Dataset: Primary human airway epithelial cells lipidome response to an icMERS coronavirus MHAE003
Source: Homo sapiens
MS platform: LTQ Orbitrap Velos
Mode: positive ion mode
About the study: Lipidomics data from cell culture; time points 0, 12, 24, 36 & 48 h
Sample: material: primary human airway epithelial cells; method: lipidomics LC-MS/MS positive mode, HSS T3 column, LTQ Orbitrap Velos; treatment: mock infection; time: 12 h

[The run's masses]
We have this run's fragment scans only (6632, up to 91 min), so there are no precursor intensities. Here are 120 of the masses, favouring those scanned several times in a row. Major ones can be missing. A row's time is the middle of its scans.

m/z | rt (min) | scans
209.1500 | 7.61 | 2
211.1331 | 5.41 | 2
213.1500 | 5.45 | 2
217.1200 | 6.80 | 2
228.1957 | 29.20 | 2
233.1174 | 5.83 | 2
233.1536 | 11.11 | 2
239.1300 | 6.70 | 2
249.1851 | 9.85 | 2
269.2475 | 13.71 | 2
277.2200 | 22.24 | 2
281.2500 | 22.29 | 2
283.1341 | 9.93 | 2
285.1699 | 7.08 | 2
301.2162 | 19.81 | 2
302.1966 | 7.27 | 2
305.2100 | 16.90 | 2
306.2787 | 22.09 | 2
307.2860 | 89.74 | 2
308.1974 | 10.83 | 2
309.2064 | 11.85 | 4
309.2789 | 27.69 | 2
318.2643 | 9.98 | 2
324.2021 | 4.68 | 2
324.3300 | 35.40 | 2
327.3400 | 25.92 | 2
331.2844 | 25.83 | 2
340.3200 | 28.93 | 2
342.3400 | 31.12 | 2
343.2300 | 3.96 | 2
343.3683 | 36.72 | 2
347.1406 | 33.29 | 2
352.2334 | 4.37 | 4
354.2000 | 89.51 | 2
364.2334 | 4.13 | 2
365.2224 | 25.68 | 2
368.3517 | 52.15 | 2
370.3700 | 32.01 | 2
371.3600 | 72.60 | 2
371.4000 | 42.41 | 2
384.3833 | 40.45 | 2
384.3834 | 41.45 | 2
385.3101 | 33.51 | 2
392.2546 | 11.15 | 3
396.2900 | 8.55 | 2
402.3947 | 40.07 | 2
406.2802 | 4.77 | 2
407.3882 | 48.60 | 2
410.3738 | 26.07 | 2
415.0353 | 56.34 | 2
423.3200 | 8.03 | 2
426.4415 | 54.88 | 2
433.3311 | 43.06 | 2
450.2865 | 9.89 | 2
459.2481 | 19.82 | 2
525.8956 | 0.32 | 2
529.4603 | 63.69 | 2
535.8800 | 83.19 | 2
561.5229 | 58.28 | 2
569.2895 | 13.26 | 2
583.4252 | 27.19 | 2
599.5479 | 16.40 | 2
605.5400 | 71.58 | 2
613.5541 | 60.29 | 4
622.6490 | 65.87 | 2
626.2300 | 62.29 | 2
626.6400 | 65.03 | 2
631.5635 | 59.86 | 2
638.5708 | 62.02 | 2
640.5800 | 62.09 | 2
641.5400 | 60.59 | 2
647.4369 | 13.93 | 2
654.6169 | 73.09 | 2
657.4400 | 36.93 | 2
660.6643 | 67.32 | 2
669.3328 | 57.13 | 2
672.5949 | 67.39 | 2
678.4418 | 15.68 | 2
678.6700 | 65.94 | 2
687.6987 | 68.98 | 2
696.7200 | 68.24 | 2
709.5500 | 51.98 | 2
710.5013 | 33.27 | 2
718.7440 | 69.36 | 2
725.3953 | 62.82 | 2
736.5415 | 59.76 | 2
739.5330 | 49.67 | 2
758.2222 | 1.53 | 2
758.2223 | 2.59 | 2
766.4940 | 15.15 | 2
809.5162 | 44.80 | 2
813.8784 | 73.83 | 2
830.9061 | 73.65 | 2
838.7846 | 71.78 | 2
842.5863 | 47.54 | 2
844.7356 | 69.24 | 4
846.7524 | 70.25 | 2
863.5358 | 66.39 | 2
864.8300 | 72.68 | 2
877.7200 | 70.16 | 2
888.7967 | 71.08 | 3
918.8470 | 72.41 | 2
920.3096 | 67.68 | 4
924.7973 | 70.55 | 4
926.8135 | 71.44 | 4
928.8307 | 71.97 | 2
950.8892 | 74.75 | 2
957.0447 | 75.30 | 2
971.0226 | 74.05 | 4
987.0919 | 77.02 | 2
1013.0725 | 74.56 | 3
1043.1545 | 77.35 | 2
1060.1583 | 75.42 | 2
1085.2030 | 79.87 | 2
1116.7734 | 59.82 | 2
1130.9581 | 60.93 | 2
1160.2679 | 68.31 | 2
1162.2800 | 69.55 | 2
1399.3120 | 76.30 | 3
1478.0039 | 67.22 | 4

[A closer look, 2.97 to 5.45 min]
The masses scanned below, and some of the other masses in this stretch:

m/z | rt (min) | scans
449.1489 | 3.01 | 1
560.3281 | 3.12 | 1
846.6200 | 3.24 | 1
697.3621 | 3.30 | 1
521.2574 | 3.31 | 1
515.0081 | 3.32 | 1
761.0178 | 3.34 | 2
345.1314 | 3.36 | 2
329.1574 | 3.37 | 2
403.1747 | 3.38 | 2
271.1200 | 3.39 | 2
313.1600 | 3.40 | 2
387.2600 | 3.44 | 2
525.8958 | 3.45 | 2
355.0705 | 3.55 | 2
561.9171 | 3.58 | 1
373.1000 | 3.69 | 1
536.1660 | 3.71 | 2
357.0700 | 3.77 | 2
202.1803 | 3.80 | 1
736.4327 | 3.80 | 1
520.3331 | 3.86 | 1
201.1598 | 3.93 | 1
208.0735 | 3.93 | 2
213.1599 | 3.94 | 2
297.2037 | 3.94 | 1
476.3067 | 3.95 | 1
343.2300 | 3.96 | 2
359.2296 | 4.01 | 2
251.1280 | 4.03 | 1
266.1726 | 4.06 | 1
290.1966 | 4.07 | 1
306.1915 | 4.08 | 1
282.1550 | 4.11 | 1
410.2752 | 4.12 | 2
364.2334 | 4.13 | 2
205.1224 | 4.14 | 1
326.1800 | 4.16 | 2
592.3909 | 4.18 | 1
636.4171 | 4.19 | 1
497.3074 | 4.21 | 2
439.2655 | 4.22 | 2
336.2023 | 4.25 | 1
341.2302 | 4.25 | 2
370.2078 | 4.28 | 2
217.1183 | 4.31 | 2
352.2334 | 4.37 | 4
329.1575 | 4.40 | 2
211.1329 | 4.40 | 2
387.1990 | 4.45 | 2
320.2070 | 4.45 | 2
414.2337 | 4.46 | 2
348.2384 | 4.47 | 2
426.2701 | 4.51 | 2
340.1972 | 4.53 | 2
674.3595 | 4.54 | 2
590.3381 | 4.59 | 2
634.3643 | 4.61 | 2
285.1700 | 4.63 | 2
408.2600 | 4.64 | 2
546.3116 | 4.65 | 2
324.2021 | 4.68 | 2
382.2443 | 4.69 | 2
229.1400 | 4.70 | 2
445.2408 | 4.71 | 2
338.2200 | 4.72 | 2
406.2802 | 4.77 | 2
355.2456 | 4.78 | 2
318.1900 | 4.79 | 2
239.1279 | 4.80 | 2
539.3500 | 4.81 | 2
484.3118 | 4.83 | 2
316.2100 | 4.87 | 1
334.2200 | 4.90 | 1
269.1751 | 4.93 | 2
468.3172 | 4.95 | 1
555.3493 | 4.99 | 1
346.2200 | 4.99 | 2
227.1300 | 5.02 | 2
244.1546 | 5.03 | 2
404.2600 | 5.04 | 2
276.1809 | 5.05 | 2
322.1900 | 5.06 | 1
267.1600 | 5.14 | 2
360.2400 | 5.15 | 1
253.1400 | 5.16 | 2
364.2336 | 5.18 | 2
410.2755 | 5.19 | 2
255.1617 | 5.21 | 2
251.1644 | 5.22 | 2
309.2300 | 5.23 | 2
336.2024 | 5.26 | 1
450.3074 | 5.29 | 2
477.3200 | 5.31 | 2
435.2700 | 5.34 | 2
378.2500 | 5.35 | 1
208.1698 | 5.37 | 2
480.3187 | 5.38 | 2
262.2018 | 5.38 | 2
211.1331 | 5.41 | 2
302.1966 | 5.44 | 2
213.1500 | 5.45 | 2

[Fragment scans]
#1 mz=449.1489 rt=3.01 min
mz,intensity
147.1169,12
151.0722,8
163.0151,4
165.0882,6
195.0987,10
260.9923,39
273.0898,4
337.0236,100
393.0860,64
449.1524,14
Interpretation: Tentative composition C19H31O8P2+. This scan alone may not settle the call. (p = 0.68).
Structure candidates for C19H30O8P2 [M+H]+, most likely first:
  CC(C)(C)c1ccc(OP2(=O)OCC3(COP(=O)(O)OC3)CO2)c(C(C)(C)C)c1, p=32%
  not listed, p=68%
Peak assignments:
  m/z 449.1524 C19H31O8P2+ precursor
  m/z 393.0860 C15H23O8P2+ loss of C4H8
  m/z 337.0236 C11H15O8P2+
  m/z 273.0898 C12H18O5P+
  m/z 260.9923 C5H11O8P2+
  m/z 147.1169 C11H15+

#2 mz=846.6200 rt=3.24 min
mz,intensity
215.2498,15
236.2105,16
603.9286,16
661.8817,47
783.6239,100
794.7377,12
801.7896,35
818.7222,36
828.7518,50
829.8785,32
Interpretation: Tentative composition C46H89NO10P+. Much of the strong signal is not assigned to this ion.

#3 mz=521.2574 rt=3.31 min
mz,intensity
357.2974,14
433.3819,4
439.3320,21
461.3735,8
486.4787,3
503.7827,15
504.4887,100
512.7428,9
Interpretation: Tentative composition C22H42NaO12+. Another ion of the same compound would help confirm this.

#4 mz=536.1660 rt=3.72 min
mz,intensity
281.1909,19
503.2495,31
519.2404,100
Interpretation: Reads as siloxane background ion. This scan alone may not settle the call. (p = 0.93)

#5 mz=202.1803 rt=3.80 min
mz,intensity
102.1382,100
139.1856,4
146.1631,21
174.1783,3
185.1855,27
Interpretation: Tentative composition C11H24NO2+. Much of the strong signal is not assigned to this ion.

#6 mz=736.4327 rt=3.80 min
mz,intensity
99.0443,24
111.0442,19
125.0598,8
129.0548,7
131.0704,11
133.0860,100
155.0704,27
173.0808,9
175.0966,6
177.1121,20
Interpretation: Tentative composition C32H66NO17+. (p = 0.57).
Peak assignments:
  m/z 177.1121 C8H17O4+
  m/z 175.0966 C8H15O4+
  m/z 173.0808 C8H13O4+
  m/z 155.0704 C8H11O3+
  m/z 133.0860 C6H13O3+
  m/z 131.0704 C6H11O3+
  m/z 129.0548 C6H9O3+
  m/z 125.0598 C7H9O2+
  m/z 111.0442 C6H7O2+
  m/z 99.0443 C5H7O2+

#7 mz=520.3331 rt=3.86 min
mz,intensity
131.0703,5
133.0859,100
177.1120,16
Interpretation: Likely undecaethylene glycol, OCCOCCOCCOCCOCCOCCOCCOCCOCCOCCOCCO (C22H46O12, [M+NH4]+). (p = 0.87). Likely class: Organooxygen compounds.
Structure candidates for C22H46O12 [M+NH4]+, most likely first:
  undecaethylene glycol, OCCOCCOCCOCCOCCOCCOCCOCCOCCOCCOCCO, p=87%
  not listed, p=13%
Peak assignments:
  m/z 177.1120 C8H17O4+
  m/z 133.0859 C6H13O3+
  m/z 131.0703 C6H11O3+

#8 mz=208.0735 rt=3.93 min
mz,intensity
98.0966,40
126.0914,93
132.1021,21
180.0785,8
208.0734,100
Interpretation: Formula candidates: C7H15NO4P+ 0.25. Fragments with one fitting formula: 98.0966 C6H12N+.

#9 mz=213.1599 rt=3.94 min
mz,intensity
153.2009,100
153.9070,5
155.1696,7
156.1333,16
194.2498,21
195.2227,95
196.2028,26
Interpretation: Tentative composition C11H21N2O2+. This scan alone may not settle the call. Much of the strong signal is not assigned to this ion.

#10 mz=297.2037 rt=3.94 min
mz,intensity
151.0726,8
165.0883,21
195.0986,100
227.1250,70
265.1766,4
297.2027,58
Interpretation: Formula candidates: C15H30NaO4+ 0.09.

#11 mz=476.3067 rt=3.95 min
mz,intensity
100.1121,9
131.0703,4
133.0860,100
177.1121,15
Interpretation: Likely decaethylene glycol, OCCOCCOCCOCCOCCOCCOCCOCCOCCOCCO (C20H42O11, [M+NH4]+). (p = 0.76). Likely class: Organooxygen compounds.
Structure candidates for C20H42O11 [M+NH4]+, most likely first:
  decaethylene glycol, OCCOCCOCCOCCOCCOCCOCCOCCOCCOCCO, p=76%
  not listed, p=24%
Peak assignments:
  m/z 177.1121 C8H17O4+
  m/z 133.0860 C6H13O3+
  m/z 131.0703 C6H11O3+

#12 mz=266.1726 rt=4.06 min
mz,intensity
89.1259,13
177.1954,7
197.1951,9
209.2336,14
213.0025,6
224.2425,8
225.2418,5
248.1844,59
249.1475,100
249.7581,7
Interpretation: Likely formula C13H25NO3 ([M+Na]+, ion C13H25NNaO3+). Another ion of the same compound would help confirm this. (p = 0.74).
Peak assignments:
  m/z 249.1475 C13H22NaO3+ loss of NH3

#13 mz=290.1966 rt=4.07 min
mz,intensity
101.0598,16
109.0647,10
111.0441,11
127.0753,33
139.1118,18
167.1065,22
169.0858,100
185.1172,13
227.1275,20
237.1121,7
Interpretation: Tentative composition C14H28NO5+. Much of the strong signal is not assigned to this ion.

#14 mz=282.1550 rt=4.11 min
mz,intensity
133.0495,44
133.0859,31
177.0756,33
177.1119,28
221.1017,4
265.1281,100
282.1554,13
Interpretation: [M+NH4]+ of C11H20O7; best candidate, uncertain: 1,3,6,9,12,15-hexaoxacycloheptadecan-2-one, O=C1OCCOCCOCCOCCOCCO1. (p = 0.69). Likely class: Organic carbonic acids and derivatives.
Structure candidates for C11H20O7 [M+NH4]+, most likely first:
  1,3,6,9,12,15-hexaoxacycloheptadecan-2-one, O=C1OCCOCCOCCOCCOCCO1, p=69%
  1,3,6,9,12,15-hexaoxacycloheptadecan-4-one, O=C1COCCOCCOCCOCCOCO1, p=3%
  not listed, p=28%
Peak assignments:
  m/z 282.1554 C11H24NO7+ precursor
  m/z 265.1281 C11H21O7+ loss of NH3
  m/z 177.1119 C8H17O4+
  m/z 177.0756 C7H13O5+
  m/z 133.0859 C6H13O3+
  m/z 133.0495 C5H9O4+

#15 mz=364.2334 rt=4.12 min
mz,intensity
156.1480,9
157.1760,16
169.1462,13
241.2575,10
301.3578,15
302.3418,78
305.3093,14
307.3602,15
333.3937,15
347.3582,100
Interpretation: Tentative composition C17H34NO7+. This scan alone may not settle the call. Much of the strong signal is not assigned to this ion.

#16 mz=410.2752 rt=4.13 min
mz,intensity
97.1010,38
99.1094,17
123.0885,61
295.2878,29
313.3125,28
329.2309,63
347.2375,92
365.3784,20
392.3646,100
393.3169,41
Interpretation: Tentative composition C19H40NO8+. This scan alone may not settle the call. Much of the strong signal is not assigned to this ion.

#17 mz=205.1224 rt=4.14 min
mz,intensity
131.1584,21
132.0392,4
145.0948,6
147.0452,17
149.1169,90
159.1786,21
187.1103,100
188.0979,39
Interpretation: Likely formula C13H16O2 ([M+H]+, ion C13H17O2+).

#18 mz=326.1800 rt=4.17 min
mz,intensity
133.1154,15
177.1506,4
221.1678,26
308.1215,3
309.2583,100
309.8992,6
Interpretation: Composition C13H28NO8+; not identified further. This scan alone may not settle the call. Much of the strong signal is not assigned to this ion.

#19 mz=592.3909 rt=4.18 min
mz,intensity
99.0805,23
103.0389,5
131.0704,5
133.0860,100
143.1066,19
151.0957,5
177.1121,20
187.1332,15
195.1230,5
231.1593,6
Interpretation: Tentative composition C26H58NO13+. (p = 0.62).
Structure candidates for C26H54O13 [M+NH4]+, most likely first:
  OCCOCCOCCOCCOCCOCCCCOCCOCCOCCOCCOCCOCCO, p=15%
  not listed, p=85%
Peak assignments:
  m/z 231.1593 C12H23O4+
  m/z 195.1230 C8H19O5+
  m/z 187.1332 C10H19O3+
  m/z 177.1121 C8H17O4+
  m/z 151.0957 C6H15O4+
  m/z 143.1066 C8H15O2+
  m/z 133.0860 C6H13O3+
  m/z 131.0704 C6H11O3+
  m/z 103.0389 C4H7O3+
  m/z 99.0805 C6H11O+

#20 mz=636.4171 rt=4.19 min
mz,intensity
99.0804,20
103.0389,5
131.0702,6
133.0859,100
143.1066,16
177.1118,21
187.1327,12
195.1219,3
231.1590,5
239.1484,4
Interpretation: Tentative composition C28H62NO14+. (p = 0.64).
Structure candidates for C28H58O14 [M+NH4]+, most likely first:
  OCCOCCOCCOCCOCCOCCOCCCCOCCOCCOCCOCCOCCOCCO (in silico), p=8%
  OCCOCCOCCOCCOCCOCCCCOCCOCCOCCOCCOCCOCCOCCO (in silico), p=3%
  not listed, p=89%
Peak assignments:
  m/z 231.1590 C12H23O4+
  m/z 187.1327 C10H19O3+
  m/z 177.1118 C8H17O4+
  m/z 143.1066 C8H15O2+
  m/z 133.0859 C6H13O3+
  m/z 131.0702 C6H11O3+
  m/z 103.0389 C4H7O3+
  m/z 99.0804 C6H11O+

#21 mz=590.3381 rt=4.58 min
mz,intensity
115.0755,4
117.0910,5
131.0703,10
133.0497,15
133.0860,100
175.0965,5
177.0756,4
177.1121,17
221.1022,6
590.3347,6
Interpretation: Likely formula C25H48O14 ([M+NH4]+, ion C25H52NO14+). (p = 0.96).
Structure candidates, most likely first:
  C=COCCOCCOCCOCCOCCOCCOCCOCCOCCOCCOCCOC(=O)O as [M+NH4]+ (in silico), p=7%
  NCCOCCOCCOCCOCCOCCOCCOCCOCCOCCOCCOCCOC(=O)O as [M+H]+, p=6%
  C=COC(=O)OCCOCCOCCOCCOCCOCCOCCOCCOCCOCCOCCO as [M+NH4]+ (in silico), p=4%
  not listed, p=83%
Peak assignments:
  m/z 590.3347 C25H52NO14+ precursor
  m/z 221.1022 C9H17O6+
  m/z 177.1121 C8H17O4+
  m/z 175.0965 C8H15O4+
  m/z 133.0860 C6H13O3+
  m/z 133.0497 C5H9O4+
  m/z 131.0703 C6H11O3+
  m/z 117.0910 C6H13O2+

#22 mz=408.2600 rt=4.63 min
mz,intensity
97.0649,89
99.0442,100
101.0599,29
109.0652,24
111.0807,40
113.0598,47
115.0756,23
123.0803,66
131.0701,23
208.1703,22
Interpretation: Tentative composition C19H38NO8+. (p = 0.77).
Peak assignments:
  m/z 208.1703 C13H22NO+
  m/z 131.0701 C6H11O3+
  m/z 123.0803 C8H11O+
  m/z 115.0756 C6H11O2+
  m/z 113.0598 C6H9O2+
  m/z 111.0807 C7H11O+
  m/z 109.0652 C7H9O+
  m/z 101.0599 C5H9O2+
  m/z 99.0442 C5H7O2+
  m/z 97.0649 C6H9O+

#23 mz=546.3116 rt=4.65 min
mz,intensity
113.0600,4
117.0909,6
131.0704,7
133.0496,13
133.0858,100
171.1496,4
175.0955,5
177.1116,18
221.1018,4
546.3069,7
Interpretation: Likely formula C23H44O13 ([M+NH4]+, ion C23H48NO13+). (p = 0.83).
Structure candidates for C23H44O13 [M+NH4]+, most likely first:
  C=COCCOCCOCCOCCOCCOCCOCCOCCOCCOCCOC(=O)O (in silico), p=9%
  O=CCOCCOCCOCCOCCOCCOCCOCCOCCOCCOCCC(=O)O, p=4%
  CC(=O)OCCOCCOCCOCCOCCOCCOCCOCCOCCOCCC(=O)O, p=3%
  C=COC(=O)OCCOCCOCCOCCOCCOCCOCCOCCOCCOCCO (in silico), p=3%
  not listed, p=81%
Peak assignments:
  m/z 546.3069 C23H48NO13+ precursor
  m/z 177.1116 C8H17O4+
  m/z 175.0955 C8H15O4+
  m/z 133.0858 C6H13O3+
  m/z 133.0496 C5H9O4+
  m/z 131.0704 C6H11O3+
  m/z 117.0909 C6H13O2+
  m/z 113.0600 C6H9O2+

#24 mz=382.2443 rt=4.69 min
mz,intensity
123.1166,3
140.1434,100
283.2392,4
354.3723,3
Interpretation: Fragments with one fitting formula: 140.1434 C9H18N+.

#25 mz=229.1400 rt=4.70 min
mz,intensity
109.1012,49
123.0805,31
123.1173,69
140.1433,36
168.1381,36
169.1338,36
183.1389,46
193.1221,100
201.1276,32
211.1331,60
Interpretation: No annotation.

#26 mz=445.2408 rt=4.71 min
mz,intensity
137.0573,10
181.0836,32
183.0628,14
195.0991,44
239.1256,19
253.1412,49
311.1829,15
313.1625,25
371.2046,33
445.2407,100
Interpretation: Tentative composition C20H38NaO9+. (p = 0.69).
Peak assignments:
  m/z 445.2407 C20H38NaO9+ precursor
  m/z 313.1625 C14H26NaO6+
  m/z 311.1829 C15H28NaO5+
  m/z 253.1412 C12H22NaO4+
  m/z 239.1256 C11H20NaO4+
  m/z 195.0991 C9H16NaO3+
  m/z 183.0628 C7H12NaO4+
  m/z 181.0836 C8H14NaO3+
  m/z 137.0573 C6H10NaO2+

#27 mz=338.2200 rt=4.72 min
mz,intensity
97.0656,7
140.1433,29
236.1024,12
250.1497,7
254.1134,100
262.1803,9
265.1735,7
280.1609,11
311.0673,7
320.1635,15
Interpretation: Fragments with one fitting formula: 140.1433 C9H18N+, 97.0656 C6H9O+.

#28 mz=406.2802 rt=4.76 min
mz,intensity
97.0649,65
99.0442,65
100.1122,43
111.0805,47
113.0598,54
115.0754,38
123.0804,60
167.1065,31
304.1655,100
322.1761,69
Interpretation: Formula candidates: C20H40NO7+ 0.20. Fragments with one fitting formula: 100.1122 C6H14N+.

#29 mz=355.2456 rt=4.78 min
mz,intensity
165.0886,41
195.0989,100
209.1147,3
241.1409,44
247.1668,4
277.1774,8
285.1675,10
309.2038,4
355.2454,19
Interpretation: Formula candidates: C18H36NaO5+ 0.08.

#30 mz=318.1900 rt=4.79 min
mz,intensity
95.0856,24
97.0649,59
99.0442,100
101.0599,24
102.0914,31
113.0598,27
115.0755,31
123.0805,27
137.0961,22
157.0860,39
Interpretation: Composition C15H28NO6+; not identified further. (p = 0.99).
Peak assignments:
  m/z 157.0860 C8H13O3+
  m/z 137.0961 C9H13O+
  m/z 123.0805 C8H11O+
  m/z 115.0755 C6H11O2+
  m/z 113.0598 C6H9O2+
  m/z 101.0599 C5H9O2+
  m/z 99.0442 C5H7O2+
  m/z 97.0649 C6H9O+
  m/z 95.0856 C7H11+

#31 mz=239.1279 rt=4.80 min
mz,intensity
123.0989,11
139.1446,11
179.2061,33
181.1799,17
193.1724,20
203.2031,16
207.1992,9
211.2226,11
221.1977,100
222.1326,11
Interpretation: Composition C13H19O4+; not identified further. This scan alone may not settle the call. Much of the strong signal is not assigned to this ion.

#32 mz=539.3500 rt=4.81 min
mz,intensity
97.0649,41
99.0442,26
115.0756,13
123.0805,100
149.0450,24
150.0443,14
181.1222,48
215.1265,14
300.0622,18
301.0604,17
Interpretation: Formula candidates: C30H52O6P+ 0.09.

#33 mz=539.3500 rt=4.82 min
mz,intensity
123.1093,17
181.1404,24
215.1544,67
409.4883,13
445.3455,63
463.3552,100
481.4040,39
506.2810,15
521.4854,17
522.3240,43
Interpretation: Formula candidates: C32H47N2O5+ 0.23. Losses from the precursor: NH3 to 522.3240.

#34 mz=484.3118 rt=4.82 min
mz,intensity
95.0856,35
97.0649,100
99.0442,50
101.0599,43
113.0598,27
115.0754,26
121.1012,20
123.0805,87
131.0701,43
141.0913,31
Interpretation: Likely formula C22H42O10 ([M+NH4]+, ion C22H46NO10+). (p = 0.73).
Peak assignments:
  m/z 141.0913 C8H13O2+
  m/z 131.0701 C6H11O3+
  m/z 123.0805 C8H11O+
  m/z 121.1012 C9H13+
  m/z 115.0754 C6H11O2+
  m/z 113.0598 C6H9O2+
  m/z 101.0599 C5H9O2+
  m/z 99.0442 C5H7O2+
  m/z 97.0649 C6H9O+
  m/z 95.0856 C7H11+

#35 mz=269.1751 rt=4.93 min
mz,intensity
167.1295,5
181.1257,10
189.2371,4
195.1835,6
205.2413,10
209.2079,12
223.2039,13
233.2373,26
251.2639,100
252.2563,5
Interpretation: Composition C15H25O4+; not identified further. This scan alone may not settle the call. Much of the strong signal is not assigned to this ion.

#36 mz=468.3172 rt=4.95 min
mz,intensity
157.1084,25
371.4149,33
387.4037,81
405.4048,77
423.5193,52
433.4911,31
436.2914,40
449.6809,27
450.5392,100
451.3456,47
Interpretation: Losses from the precursor: CH4O to 436.2914.

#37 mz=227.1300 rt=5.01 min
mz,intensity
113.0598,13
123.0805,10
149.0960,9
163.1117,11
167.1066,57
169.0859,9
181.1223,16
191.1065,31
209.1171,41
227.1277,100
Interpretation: Likely formula C12H18O4 ([M+H]+, ion C12H19O4+). (p = 0.75).
Peak assignments:
  m/z 227.1277 C12H19O4+ precursor
  m/z 209.1171 C12H17O3+ loss of H2O
  m/z 191.1065 C12H15O2+ loss of 2 H2O
  m/z 181.1223 C11H17O2+ loss of CH2O2
  m/z 169.0859 C9H13O3+ loss of C3H6O
  m/z 167.1066 C10H15O2+ loss of C2H4O2
  m/z 163.1117 C11H15O+ loss of CH2O2 + H2O
  m/z 149.0960 C10H13O+ loss of C2H6O3
  m/z 123.0805 C8H11O+
  m/z 113.0598 C6H9O2+

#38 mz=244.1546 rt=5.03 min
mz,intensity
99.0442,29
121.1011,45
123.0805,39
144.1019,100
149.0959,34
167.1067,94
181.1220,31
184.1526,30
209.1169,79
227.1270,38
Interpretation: Appears at about the same time as scan 37, and the two masses fit one molecule, C12H18O4, as [M+H]+ there and [M+NH4]+ here. That would make the ion C12H22NO4+.
Peak assignments:
  m/z 227.1270 C12H19O4+ loss of NH3
  m/z 209.1169 C12H17O3+ loss of H2O + NH3
  m/z 181.1220 C11H17O2+ loss of CH5NO2
  m/z 167.1067 C10H15O2+ loss of C2H7NO2
  m/z 149.0959 C10H13O+
  m/z 144.1019 C7H14NO2+
  m/z 123.0805 C8H11O+
  m/z 121.1011 C9H13+
  m/z 99.0442 C5H7O2+

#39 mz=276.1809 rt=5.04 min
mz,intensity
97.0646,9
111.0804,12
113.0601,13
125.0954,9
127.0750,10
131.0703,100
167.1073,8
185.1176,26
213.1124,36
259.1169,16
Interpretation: Formula candidates: C13H26NO5+ 0.76. Under C13H26NO5+: fragment formulas: 213.1124 C11H17O4+, 185.1176 C10H17O3+, 167.1073 C10H15O2+, 131.0703 C6H11O3+, 127.0750 C7H11O2+, 125.0954 C8H13O+, 113.0601 C6H9O2+, 111.0804 C7H11O+, 97.0646 C6H9O+. Losses from the precursor: C3H9NO2 to 185.1176.

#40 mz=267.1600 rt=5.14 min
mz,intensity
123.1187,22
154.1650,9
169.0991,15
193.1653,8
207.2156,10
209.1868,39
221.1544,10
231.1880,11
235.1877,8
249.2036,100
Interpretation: Composition C15H23O4+; not identified further. This scan alone may not settle the call. Much of the strong signal is not assigned to this ion.

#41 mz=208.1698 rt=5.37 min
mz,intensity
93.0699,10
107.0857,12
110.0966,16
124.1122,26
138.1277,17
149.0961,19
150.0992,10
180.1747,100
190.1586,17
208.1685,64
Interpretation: Tentative composition C13H22NO+. (p = 0.88).
Peak assignments:
  m/z 208.1685 C13H22NO+ precursor
  m/z 190.1586 C13H20N+ loss of H2O
  m/z 180.1747 C12H22N+ loss of CO
  m/z 149.0961 C10H13O+ loss of C3H9N
  m/z 138.1277 C9H16N+ loss of C4H6O
  m/z 124.1122 C8H14N+ loss of C5H8O
  m/z 110.0966 C7H12N+ loss of C6H10O
  m/z 107.0857 C8H11+
  m/z 93.0699 C7H9+

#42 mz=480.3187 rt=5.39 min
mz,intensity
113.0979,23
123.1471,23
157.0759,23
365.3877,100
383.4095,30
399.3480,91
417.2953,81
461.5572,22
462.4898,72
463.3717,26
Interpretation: Fragments with one fitting formula: 157.0759 C10H9N2+.

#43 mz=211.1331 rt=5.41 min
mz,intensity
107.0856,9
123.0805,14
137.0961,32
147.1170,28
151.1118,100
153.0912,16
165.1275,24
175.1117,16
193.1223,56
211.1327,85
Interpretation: Likely formula C12H18O3 ([M+H]+, ion C12H19O3+). (p = 0.84).
Peak assignments:
  m/z 211.1327 C12H19O3+ precursor
  m/z 193.1223 C12H17O2+ loss of H2O
  m/z 175.1117 C12H15O+ loss of 2 H2O
  m/z 165.1275 C11H17O+ loss of CH2O2
  m/z 153.0912 C9H13O2+ loss of C3H6O
  m/z 151.1118 C10H15O+ loss of C2H4O2
  m/z 147.1170 C11H15+ loss of CH2O2 + H2O
  m/z 137.0961 C9H13O+ loss of C3H6O2
  m/z 123.0805 C8H11O+ loss of C4H8O2
  m/z 107.0856 C8H11+

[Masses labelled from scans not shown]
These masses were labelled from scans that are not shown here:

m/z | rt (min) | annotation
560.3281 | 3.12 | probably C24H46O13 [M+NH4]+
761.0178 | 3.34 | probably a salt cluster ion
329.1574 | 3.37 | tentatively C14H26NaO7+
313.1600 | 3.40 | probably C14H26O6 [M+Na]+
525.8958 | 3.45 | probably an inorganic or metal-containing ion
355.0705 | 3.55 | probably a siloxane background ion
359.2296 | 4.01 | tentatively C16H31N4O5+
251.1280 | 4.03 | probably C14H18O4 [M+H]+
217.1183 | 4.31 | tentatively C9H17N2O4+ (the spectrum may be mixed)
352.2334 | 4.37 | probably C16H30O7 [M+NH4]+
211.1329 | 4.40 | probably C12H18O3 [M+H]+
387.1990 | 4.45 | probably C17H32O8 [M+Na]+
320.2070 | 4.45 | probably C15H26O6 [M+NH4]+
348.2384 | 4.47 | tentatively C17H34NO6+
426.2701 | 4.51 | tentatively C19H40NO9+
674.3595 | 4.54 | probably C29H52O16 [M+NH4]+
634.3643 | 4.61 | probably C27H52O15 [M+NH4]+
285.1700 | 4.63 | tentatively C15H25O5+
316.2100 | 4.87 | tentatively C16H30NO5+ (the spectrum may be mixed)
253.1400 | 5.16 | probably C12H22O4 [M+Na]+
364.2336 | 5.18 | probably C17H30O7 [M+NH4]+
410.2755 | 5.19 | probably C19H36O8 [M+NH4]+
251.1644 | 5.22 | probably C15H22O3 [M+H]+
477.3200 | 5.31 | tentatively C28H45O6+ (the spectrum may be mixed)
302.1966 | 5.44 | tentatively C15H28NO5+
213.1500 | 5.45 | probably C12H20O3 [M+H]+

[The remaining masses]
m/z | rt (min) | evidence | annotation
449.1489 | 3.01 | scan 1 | tentatively C19H31O8P2+
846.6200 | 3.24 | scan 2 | tentatively C46H89NO10P+ (the spectrum may be mixed)
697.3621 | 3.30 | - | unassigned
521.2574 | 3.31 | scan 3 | tentatively C22H42NaO12+
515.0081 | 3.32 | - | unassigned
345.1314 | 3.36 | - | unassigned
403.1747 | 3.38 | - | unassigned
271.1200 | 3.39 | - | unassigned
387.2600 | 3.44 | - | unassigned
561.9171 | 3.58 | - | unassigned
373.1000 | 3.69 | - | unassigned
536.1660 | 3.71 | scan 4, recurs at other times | probably a siloxane background ion (perhaps background, or a peak's tail)
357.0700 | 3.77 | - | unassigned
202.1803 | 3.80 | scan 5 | tentatively C11H24NO2+ (the spectrum may be mixed)
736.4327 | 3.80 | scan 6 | tentatively C32H66NO17+
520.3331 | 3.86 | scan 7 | likely undecaethylene glycol, C22H46O12 [M+NH4]+, usually a lab contaminant
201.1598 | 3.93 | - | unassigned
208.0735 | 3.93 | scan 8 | unassigned
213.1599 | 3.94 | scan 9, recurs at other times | tentatively C11H21N2O2+ (the spectrum may be mixed) (perhaps background, or a peak's tail)
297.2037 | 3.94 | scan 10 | unassigned
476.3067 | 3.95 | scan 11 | likely decaethylene glycol, C20H42O11 [M+NH4]+, usually a lab contaminant
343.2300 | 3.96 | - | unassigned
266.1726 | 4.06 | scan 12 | probably C13H25NO3 [M+Na]+
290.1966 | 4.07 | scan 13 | tentatively C14H28NO5+ (the spectrum may be mixed)
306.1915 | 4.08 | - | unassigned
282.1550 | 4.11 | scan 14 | tentatively 1,3,6,9,12,15-hexaoxacycloheptadecan-2-one, C11H20O7 [M+NH4]+, usually a lab contaminant
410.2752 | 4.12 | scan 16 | tentatively C19H40NO8+ (the spectrum may be mixed)
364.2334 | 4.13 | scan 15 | tentatively C17H34NO7+ (the spectrum may be mixed)
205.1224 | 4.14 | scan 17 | probably C13H16O2 [M+H]+
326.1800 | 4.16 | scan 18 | probably C13H28NO8+ (the spectrum may be mixed)
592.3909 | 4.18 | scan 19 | tentatively C26H58NO13+
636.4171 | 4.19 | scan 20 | tentatively C28H62NO14+
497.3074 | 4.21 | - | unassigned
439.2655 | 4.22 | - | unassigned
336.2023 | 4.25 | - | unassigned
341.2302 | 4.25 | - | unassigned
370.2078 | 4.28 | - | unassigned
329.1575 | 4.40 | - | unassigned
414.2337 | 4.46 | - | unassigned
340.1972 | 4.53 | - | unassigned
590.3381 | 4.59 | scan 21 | probably C25H48O14 [M+NH4]+
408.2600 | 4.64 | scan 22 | tentatively C19H38NO8+
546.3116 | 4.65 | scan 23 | probably C23H44O13 [M+NH4]+
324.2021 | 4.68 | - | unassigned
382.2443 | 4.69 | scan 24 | unassigned
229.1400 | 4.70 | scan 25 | unassigned
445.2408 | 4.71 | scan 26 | tentatively C20H38NaO9+
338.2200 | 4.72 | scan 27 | unassigned
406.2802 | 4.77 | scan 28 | unassigned
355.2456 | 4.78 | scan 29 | unassigned
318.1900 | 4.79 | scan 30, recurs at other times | C15H28NO6+ (perhaps background, or a peak's tail)
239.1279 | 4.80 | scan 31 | probably C13H19O4+ (the spectrum may be mixed)
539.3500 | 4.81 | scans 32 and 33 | unassigned
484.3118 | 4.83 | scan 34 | probably C22H42O10 [M+NH4]+
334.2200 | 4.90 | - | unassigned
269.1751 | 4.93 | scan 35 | probably C15H25O4+ (the spectrum may be mixed)
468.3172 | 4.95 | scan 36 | unassigned
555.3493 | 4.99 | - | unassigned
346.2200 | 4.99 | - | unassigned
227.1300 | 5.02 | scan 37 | probably C12H18O4 [M+H]+
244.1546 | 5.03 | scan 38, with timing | probably [M+NH4]+ of the molecule that gives 227.1300 (C12H18O4)
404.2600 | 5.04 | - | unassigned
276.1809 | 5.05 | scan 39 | unassigned
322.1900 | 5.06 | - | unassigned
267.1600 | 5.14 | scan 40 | probably C15H23O4+ (the spectrum may be mixed)
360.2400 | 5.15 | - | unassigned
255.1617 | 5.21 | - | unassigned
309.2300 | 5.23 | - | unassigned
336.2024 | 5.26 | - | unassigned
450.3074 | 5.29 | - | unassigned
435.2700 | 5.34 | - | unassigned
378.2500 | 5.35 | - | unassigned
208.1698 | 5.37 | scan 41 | tentatively C13H22NO+
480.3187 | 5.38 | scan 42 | unassigned
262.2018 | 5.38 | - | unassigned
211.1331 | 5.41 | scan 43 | probably C12H18O3 [M+H]+

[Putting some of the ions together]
- At 5.02 min, 2 masses probably come from one molecule, C12H18O4: 227.1300 [M+H]+ and 244.1546 [M+NH4]+.